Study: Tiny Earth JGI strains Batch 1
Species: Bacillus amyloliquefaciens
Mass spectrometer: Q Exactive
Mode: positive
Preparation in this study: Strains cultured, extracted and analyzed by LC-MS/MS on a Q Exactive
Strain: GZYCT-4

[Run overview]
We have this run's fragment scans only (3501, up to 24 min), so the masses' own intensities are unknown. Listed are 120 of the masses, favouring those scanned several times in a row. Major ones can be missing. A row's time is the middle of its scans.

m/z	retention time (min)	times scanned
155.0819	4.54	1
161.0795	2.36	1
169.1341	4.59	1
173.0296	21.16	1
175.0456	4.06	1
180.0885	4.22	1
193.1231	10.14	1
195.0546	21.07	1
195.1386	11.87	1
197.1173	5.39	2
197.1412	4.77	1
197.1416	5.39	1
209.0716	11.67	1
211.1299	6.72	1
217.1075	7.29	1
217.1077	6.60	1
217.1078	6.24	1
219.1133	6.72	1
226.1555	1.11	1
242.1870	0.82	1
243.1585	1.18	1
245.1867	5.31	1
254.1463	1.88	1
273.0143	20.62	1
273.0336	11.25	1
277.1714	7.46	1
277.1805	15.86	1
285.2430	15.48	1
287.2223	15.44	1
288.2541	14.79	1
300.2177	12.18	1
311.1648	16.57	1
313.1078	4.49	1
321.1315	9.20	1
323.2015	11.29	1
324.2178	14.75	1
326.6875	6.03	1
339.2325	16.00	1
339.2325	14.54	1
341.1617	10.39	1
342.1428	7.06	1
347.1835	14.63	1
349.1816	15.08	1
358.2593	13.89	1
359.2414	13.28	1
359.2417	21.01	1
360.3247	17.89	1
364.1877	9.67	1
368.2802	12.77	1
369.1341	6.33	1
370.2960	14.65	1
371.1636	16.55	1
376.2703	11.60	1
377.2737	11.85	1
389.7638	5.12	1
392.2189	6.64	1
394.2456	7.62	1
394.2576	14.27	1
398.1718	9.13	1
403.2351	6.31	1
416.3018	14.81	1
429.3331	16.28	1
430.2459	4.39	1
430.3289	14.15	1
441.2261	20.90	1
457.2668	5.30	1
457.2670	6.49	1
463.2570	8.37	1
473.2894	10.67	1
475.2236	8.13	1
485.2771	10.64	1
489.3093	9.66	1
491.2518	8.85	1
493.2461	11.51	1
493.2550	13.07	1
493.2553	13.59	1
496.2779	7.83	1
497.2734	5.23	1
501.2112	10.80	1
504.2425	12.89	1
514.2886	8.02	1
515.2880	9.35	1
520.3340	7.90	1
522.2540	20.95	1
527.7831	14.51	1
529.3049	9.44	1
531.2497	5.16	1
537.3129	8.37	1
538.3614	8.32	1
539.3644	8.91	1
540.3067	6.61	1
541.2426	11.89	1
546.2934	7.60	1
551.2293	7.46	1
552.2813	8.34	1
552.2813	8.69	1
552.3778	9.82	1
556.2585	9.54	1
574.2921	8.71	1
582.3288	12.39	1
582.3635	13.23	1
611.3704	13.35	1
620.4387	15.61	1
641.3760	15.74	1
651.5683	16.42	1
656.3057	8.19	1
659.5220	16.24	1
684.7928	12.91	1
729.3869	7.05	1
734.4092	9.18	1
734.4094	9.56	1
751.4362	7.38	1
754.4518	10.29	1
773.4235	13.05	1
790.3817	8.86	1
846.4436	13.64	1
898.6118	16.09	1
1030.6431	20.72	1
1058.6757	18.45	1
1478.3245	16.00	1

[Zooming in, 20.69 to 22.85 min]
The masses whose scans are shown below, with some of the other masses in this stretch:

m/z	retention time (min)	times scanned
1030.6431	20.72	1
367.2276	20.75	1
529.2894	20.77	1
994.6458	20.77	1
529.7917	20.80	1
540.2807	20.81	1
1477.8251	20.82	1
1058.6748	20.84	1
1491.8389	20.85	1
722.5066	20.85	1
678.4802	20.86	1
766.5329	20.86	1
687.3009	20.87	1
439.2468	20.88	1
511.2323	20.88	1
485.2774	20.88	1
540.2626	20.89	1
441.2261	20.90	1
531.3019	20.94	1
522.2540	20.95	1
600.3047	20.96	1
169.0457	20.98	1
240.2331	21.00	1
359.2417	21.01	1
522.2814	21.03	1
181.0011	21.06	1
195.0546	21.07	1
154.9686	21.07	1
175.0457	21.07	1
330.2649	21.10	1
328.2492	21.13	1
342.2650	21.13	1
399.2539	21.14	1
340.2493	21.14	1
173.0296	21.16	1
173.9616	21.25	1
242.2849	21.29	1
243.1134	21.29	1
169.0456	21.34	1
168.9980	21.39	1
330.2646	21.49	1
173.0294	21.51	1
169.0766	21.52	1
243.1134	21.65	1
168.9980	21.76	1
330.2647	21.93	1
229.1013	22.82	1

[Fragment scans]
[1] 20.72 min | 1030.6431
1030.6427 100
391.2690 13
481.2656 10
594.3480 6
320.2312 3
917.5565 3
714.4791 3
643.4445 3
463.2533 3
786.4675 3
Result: C51H89N7NaO13+; most likely C51H89N7O13 as [M+Na]+. No structure assigned.
Possible structures for C51H89N7O13 [M+Na]+ (probability):
Surfactin A, CC(C)CCCCCCCC1CC(=O)NC(CCC(=O)O)C(=O)NC(CC(C)C)C(=O)NC(CC(C)C)C(=O)NC(C(C)C)C(=O)NC(CC(=O)O)C(=O)NC(CC(C)C)C(=O)NC(CC(C)C)C(=O)O1 0.19
CCC(C)C1NC(=O)C(CC(C)C)NC(=O)C(CC(=O)O)NC(=O)C(C(C)C)NC(=O)C(CC(C)C)NC(=O)C(CC(C)C)NC(=O)C(CCC(=O)O)NC(=O)CC(CCCCCCCC(C)C)OC1=O 0.09
CCC(C)CCCCCCC1CC(=O)NC(CCC(=O)O)C(=O)NC(CC(C)C)C(=O)NC(CC(C)C)C(=O)NC(C(C)C)C(=O)NC(CC(=O)O)C(=O)NC(CC(C)C)C(=O)NC(CC(C)C)C(=O)O1 0.09
CCC(C)CCCCCCC1CC(=O)NC(CCC(=O)O)C(=O)NC(CC(C)C)C(=O)NC(CC(C)C)C(=O)NC(C(C)C)C(=O)NC(CC(=O)O)C(=O)NC(CC(C)C)C(=O)NC(C(C)CC)C(=O)O1 0.07
Gageostatin C, CCC(C)CC(C)CCCC=CC(=O)NC(CCC(=O)O)C(=O)NC(CC(C)C)C(=O)NC(CC(C)C)C(=O)NC(C(=O)NC(CC(=O)O)C(=O)NC(CC(C)C)C(=O)NC(CC(C)C)C(=O)O)C(C)C 0.04
none of these 0.52

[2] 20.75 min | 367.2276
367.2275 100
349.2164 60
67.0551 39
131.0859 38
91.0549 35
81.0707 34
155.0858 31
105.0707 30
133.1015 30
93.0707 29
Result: Composition C24H31O3+; not identified further.
Possible structures (probability):
Macrolactin A, CC1CCCC=CC=CC(O)CC(O)CC=CC=CC(O)CC=CC=CC(=O)O1 as [M+H-2H2O]+ 0.08
Drospirenone, CC12CCC(=O)C=C1C1CC1C1C2CCC2(C)C1C1CC1C21CCC(=O)O1 as [M+H]+ 0.04
none of these 0.88
Assigned peaks:
367.2275 precursor
155.0858 C12H11+
133.1015 C10H13+
131.0859 C10H11+
105.0707 C8H9+
93.0707 C7H9+
91.0549 C7H7+
81.0707 C6H9+
67.0551 C5H7+

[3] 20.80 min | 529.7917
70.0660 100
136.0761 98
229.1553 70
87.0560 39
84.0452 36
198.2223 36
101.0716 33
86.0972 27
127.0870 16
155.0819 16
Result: Low-mass fragments fit 155.0819 C7H11N2O2+, 136.0761 C8H10NO+, 127.0870 C6H11N2O+, 101.0716 C4H9N2O+, 87.0560 C3H7N2O+, 86.0972 C5H12N+, 84.0452 C4H6NO+.

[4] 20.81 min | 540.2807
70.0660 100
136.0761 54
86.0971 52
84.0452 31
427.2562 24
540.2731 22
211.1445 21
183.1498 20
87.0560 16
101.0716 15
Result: Low-mass fragments fit 136.0761 C8H10NO+, 101.0716 C4H9N2O+, 87.0560 C3H7N2O+, 86.0971 C5H12N+, 84.0452 C4H6NO+.

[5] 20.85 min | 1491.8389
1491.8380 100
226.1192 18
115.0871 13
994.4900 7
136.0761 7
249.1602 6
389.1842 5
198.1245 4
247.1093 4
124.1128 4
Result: C74H115N12O20+; most likely C74H114N12O20 as [M+H]+. No structure assigned. Likely class: Peptidomimetics.
Possible structures for C74H114N12O20 [M+H]+ (probability):
Plipastatin B 1, CCCCCCCCCCCCCC(O)CC(=O)NC(CCC(=O)O)C(=O)NC(CCCN)C(=O)NC1Cc2ccc(cc2)OC(=O)C(C(C)CC)NC(=O)C(Cc2ccc(O)cc2)NC(=O)C(CCC(N)=O)NC(=O)C2CCCN2C(=O)C(C(C)C)NC(=O)C(CCC(=O)O)NC(=O)C(C(C)O)NC1=O 0.29
SNA-60-367-8, CCCCCCCCCCCCCCC(O)CC(=O)NC(CCC(=O)O)C(=O)NC(CCCN)C(=O)NC1Cc2ccc(cc2)OC(=O)C(C(C)C)NC(=O)C(Cc2ccc(O)cc2)NC(=O)C(CCC(N)=O)NC(=O)C2CCCN2C(=O)C(C(C)C)NC(=O)C(CCC(=O)O)NC(=O)C(C(C)O)NC1=O 0.07
SNA-60-367-5, CCC(C)C1N=C(O)C(Cc2ccc(O)cc2)N=C(O)C(CCC(N)=O)N=C(O)C2CCCN2C(=O)C(C(C)C)N=C(O)C(CCC(=O)O)N=C(O)C(C(C)O)N=C(O)C(NC(=O)C(CCCN)NC(=O)C(CCC(=O)O)NC(=O)CC(O)CCCCCCCCCCC(C)C)Cc2ccc(cc2)OC1=O 0.04
none of these 0.60
Assigned peaks:
1491.8380 precursor
249.1602 C14H21N2O2+
247.1093 C13H15N2O3+
226.1192 C10H16N3O3+
198.1245 C9H16N3O2+
136.0761 C8H10NO+
124.1128 C8H14N+
115.0871 C5H11N2O+

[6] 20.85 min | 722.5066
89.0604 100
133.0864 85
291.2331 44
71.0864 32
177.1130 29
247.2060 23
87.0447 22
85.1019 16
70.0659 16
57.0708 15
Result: [M+NH4]+ of C37H68O12; a weak lead is CCCCCCCCCc1ccc(OCCOCCOCCOCCOCCOCCOCCOCCOCCOCCOCCO)cc1 or something close to it. Likely class: Phenol ethers.
Possible structures for C37H68O12 [M+NH4]+ (probability):
CCCCCCCCCc1ccc(OCCOCCOCCOCCOCCOCCOCCOCCOCCOCCOCCO)cc1 0.20
CCCCCCC(C)(C)c1ccc(OCCOCCOCCOCCOCCOCCOCCOCCOCCOCCOCCO)cc1 0.11
CCC(C)CCC(CC)c1ccc(OCCOCCOCCOCCOCCOCCOCCOCCOCCOCCOCCO)cc1 0.06
none of these 0.63
Assigned peaks:
291.2331 C19H31O2+
247.2060 C17H27O+
177.1130 C8H17O4+
133.0864 C6H13O3+
89.0604 C4H9O2+
87.0447 C4H7O2+
85.1019 C6H13+
71.0864 C5H11+
57.0708 C4H9+

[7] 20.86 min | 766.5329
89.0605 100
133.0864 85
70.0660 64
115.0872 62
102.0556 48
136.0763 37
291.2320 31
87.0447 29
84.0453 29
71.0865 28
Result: Best ion formula, uncertain: C39H76NO13+.
Assigned peaks:
133.0864 C6H13O3+
89.0605 C4H9O2+
87.0447 C4H7O2+
71.0865 C5H11+

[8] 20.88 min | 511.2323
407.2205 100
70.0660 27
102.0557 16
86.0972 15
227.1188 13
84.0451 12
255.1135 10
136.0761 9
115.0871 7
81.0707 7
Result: Low-mass fragments fit 136.0761 C8H10NO+, 115.0871 C5H11N2O+, 102.0557 C4H8NO2+, 86.0972 C5H12N+, 84.0451 C4H6NO+, 81.0707 C6H9+.

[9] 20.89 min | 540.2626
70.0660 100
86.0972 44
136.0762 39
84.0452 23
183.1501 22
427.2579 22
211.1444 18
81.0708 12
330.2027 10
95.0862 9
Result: Low-mass fragments fit 136.0762 C8H10NO+, 95.0862 C7H11+, 86.0972 C5H12N+, 84.0452 C4H6NO+.

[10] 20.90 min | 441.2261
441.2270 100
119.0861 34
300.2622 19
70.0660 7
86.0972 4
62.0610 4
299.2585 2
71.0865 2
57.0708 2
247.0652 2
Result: Best ion formula, uncertain: C22H29N6O4+. This ion alone may not settle the call.
Assigned peaks:
441.2270 precursor
119.0861 C9H11+
86.0972 C5H12N+
71.0865 C5H11+
70.0660 C4H8N+
62.0610 C2H8NO+
57.0708 C4H9+

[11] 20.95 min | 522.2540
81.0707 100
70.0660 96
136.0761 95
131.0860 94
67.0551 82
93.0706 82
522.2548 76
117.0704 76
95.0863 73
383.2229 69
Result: Best ion formula, uncertain: C27H40NO7S+.
Assigned peaks:
522.2548 precursor
383.2229 C24H31O4+
136.0761 C8H10NO+
131.0860 C10H11+
117.0704 C9H9+
95.0863 C7H11+
93.0706 C7H9+
81.0707 C6H9+
70.0660 C4H8N+
67.0551 C5H7+

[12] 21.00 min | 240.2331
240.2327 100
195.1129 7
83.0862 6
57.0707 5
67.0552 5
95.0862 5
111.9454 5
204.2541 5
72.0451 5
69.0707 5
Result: Best ion formula, uncertain: C15H30NO+.

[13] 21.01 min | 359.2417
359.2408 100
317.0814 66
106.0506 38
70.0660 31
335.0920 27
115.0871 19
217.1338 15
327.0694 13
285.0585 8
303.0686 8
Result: Low-mass fragments fit 115.0871 C5H11N2O+, 106.0506 C3H8NO3+.

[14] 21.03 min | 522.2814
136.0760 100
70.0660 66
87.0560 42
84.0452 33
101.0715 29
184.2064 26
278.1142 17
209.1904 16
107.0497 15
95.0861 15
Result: Low-mass fragments fit 136.0760 C8H10NO+, 107.0497 C7H7O+, 101.0715 C4H9N2O+, 95.0861 C7H11+, 87.0560 C3H7N2O+, 84.0452 C4H6NO+.

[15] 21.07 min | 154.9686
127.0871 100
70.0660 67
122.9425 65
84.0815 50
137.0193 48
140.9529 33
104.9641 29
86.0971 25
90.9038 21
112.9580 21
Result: Losses from the precursor: CH4O to 122.9425, C2H2O to 112.9580.

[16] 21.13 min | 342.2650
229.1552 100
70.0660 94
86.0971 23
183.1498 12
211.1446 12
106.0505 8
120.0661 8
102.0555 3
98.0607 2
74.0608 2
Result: Composition C19H36NO4+; not identified further.

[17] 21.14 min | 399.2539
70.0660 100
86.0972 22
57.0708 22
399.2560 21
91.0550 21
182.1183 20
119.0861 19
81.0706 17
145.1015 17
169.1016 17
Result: Low-mass fragments fit 169.1016 C13H13+, 145.1015 C11H13+, 119.0861 C9H11+, 91.0550 C7H7+, 86.0972 C5H12N+, 81.0706 C6H9+.

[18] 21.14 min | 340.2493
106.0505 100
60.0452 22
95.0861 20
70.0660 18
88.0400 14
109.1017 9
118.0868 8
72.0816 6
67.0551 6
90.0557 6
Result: Formula candidates: C19H34NO4+ 0.79. Assuming C19H34NO4+: assigned ions: 118.0868 C5H12NO2+, 109.1017 C8H13+, 106.0505 C3H8NO3+, 95.0861 C7H11+, 90.0557 C3H8NO2+, 88.0400 C3H6NO2+, 72.0816 C4H10N+, 70.0660 C4H8N+, 67.0551 C5H7+, 60.0452 C2H6NO+.

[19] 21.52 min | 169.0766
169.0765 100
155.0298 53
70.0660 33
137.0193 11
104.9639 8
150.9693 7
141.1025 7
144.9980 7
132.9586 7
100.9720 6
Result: Best ion formula, uncertain: C11H9N2+. This spectrum alone may not be enough to confirm it.

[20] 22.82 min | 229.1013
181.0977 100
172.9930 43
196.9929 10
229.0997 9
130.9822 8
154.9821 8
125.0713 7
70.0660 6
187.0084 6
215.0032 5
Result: Best ion formula, uncertain: C10H17N2O2S+. This spectrum alone may not be enough to confirm it.
Possible structures for C10H16N2O2S [M+H]+ (probability):
cyclo(methionylpropyl), CSCCC1NC(=O)C2CCCN2C1=O 0.25
none of these 0.75
Assigned peaks:
229.0997 precursor
181.0977 C9H13N2O2+ (loss of CH4S)
125.0713 C6H9N2O+
70.0660 C4H8N+

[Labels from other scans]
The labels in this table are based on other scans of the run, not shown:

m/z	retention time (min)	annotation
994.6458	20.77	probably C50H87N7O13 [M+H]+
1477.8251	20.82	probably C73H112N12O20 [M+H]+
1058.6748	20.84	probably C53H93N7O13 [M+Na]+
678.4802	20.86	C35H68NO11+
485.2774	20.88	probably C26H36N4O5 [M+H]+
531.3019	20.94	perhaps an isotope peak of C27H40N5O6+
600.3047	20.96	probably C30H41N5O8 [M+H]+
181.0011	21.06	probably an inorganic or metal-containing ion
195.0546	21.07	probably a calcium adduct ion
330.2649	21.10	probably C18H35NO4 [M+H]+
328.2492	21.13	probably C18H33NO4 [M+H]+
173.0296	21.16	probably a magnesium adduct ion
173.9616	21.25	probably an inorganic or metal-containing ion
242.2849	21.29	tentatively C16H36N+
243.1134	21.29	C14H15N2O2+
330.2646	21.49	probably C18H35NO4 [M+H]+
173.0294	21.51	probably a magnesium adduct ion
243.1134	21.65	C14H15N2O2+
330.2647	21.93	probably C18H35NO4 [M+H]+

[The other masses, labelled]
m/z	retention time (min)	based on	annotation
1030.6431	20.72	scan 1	probably C51H89N7O13 [M+Na]+
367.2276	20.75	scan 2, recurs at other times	C24H31O3+ (perhaps background, or a peak's tail)
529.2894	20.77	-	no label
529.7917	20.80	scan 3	no label
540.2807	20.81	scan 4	no label
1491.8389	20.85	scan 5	probably C74H114N12O20 [M+H]+
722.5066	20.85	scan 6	tentatively CCCCCCCCCc1ccc(OCCOCCOCCOCCOCCOCCOCCOCCOCCOCCOCCO)cc1 or an isomer, C37H68O12 [M+NH4]+, usually a lab contaminant
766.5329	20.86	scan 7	tentatively C39H76NO13+
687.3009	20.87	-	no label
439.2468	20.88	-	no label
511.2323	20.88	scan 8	no label
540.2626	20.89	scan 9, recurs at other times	no label (perhaps background, or a peak's tail)
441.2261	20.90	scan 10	tentatively C22H29N6O4+
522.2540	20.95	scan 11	tentatively C27H40NO7S+
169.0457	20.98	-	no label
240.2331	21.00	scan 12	tentatively C15H30NO+
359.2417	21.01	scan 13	no label
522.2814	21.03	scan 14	no label
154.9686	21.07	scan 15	no label
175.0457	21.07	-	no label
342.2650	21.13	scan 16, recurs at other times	probably C19H36NO4+ (perhaps background, or a peak's tail)
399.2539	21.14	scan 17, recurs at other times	no label (perhaps background, or a peak's tail)
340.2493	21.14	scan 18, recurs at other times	no label (perhaps background, or a peak's tail)
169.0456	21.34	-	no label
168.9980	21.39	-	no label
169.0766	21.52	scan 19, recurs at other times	tentatively C11H9N2+ (perhaps background, or a peak's tail)
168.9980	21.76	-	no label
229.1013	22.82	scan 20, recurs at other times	tentatively C10H17N2O2S+ (perhaps background, or a peak's tail)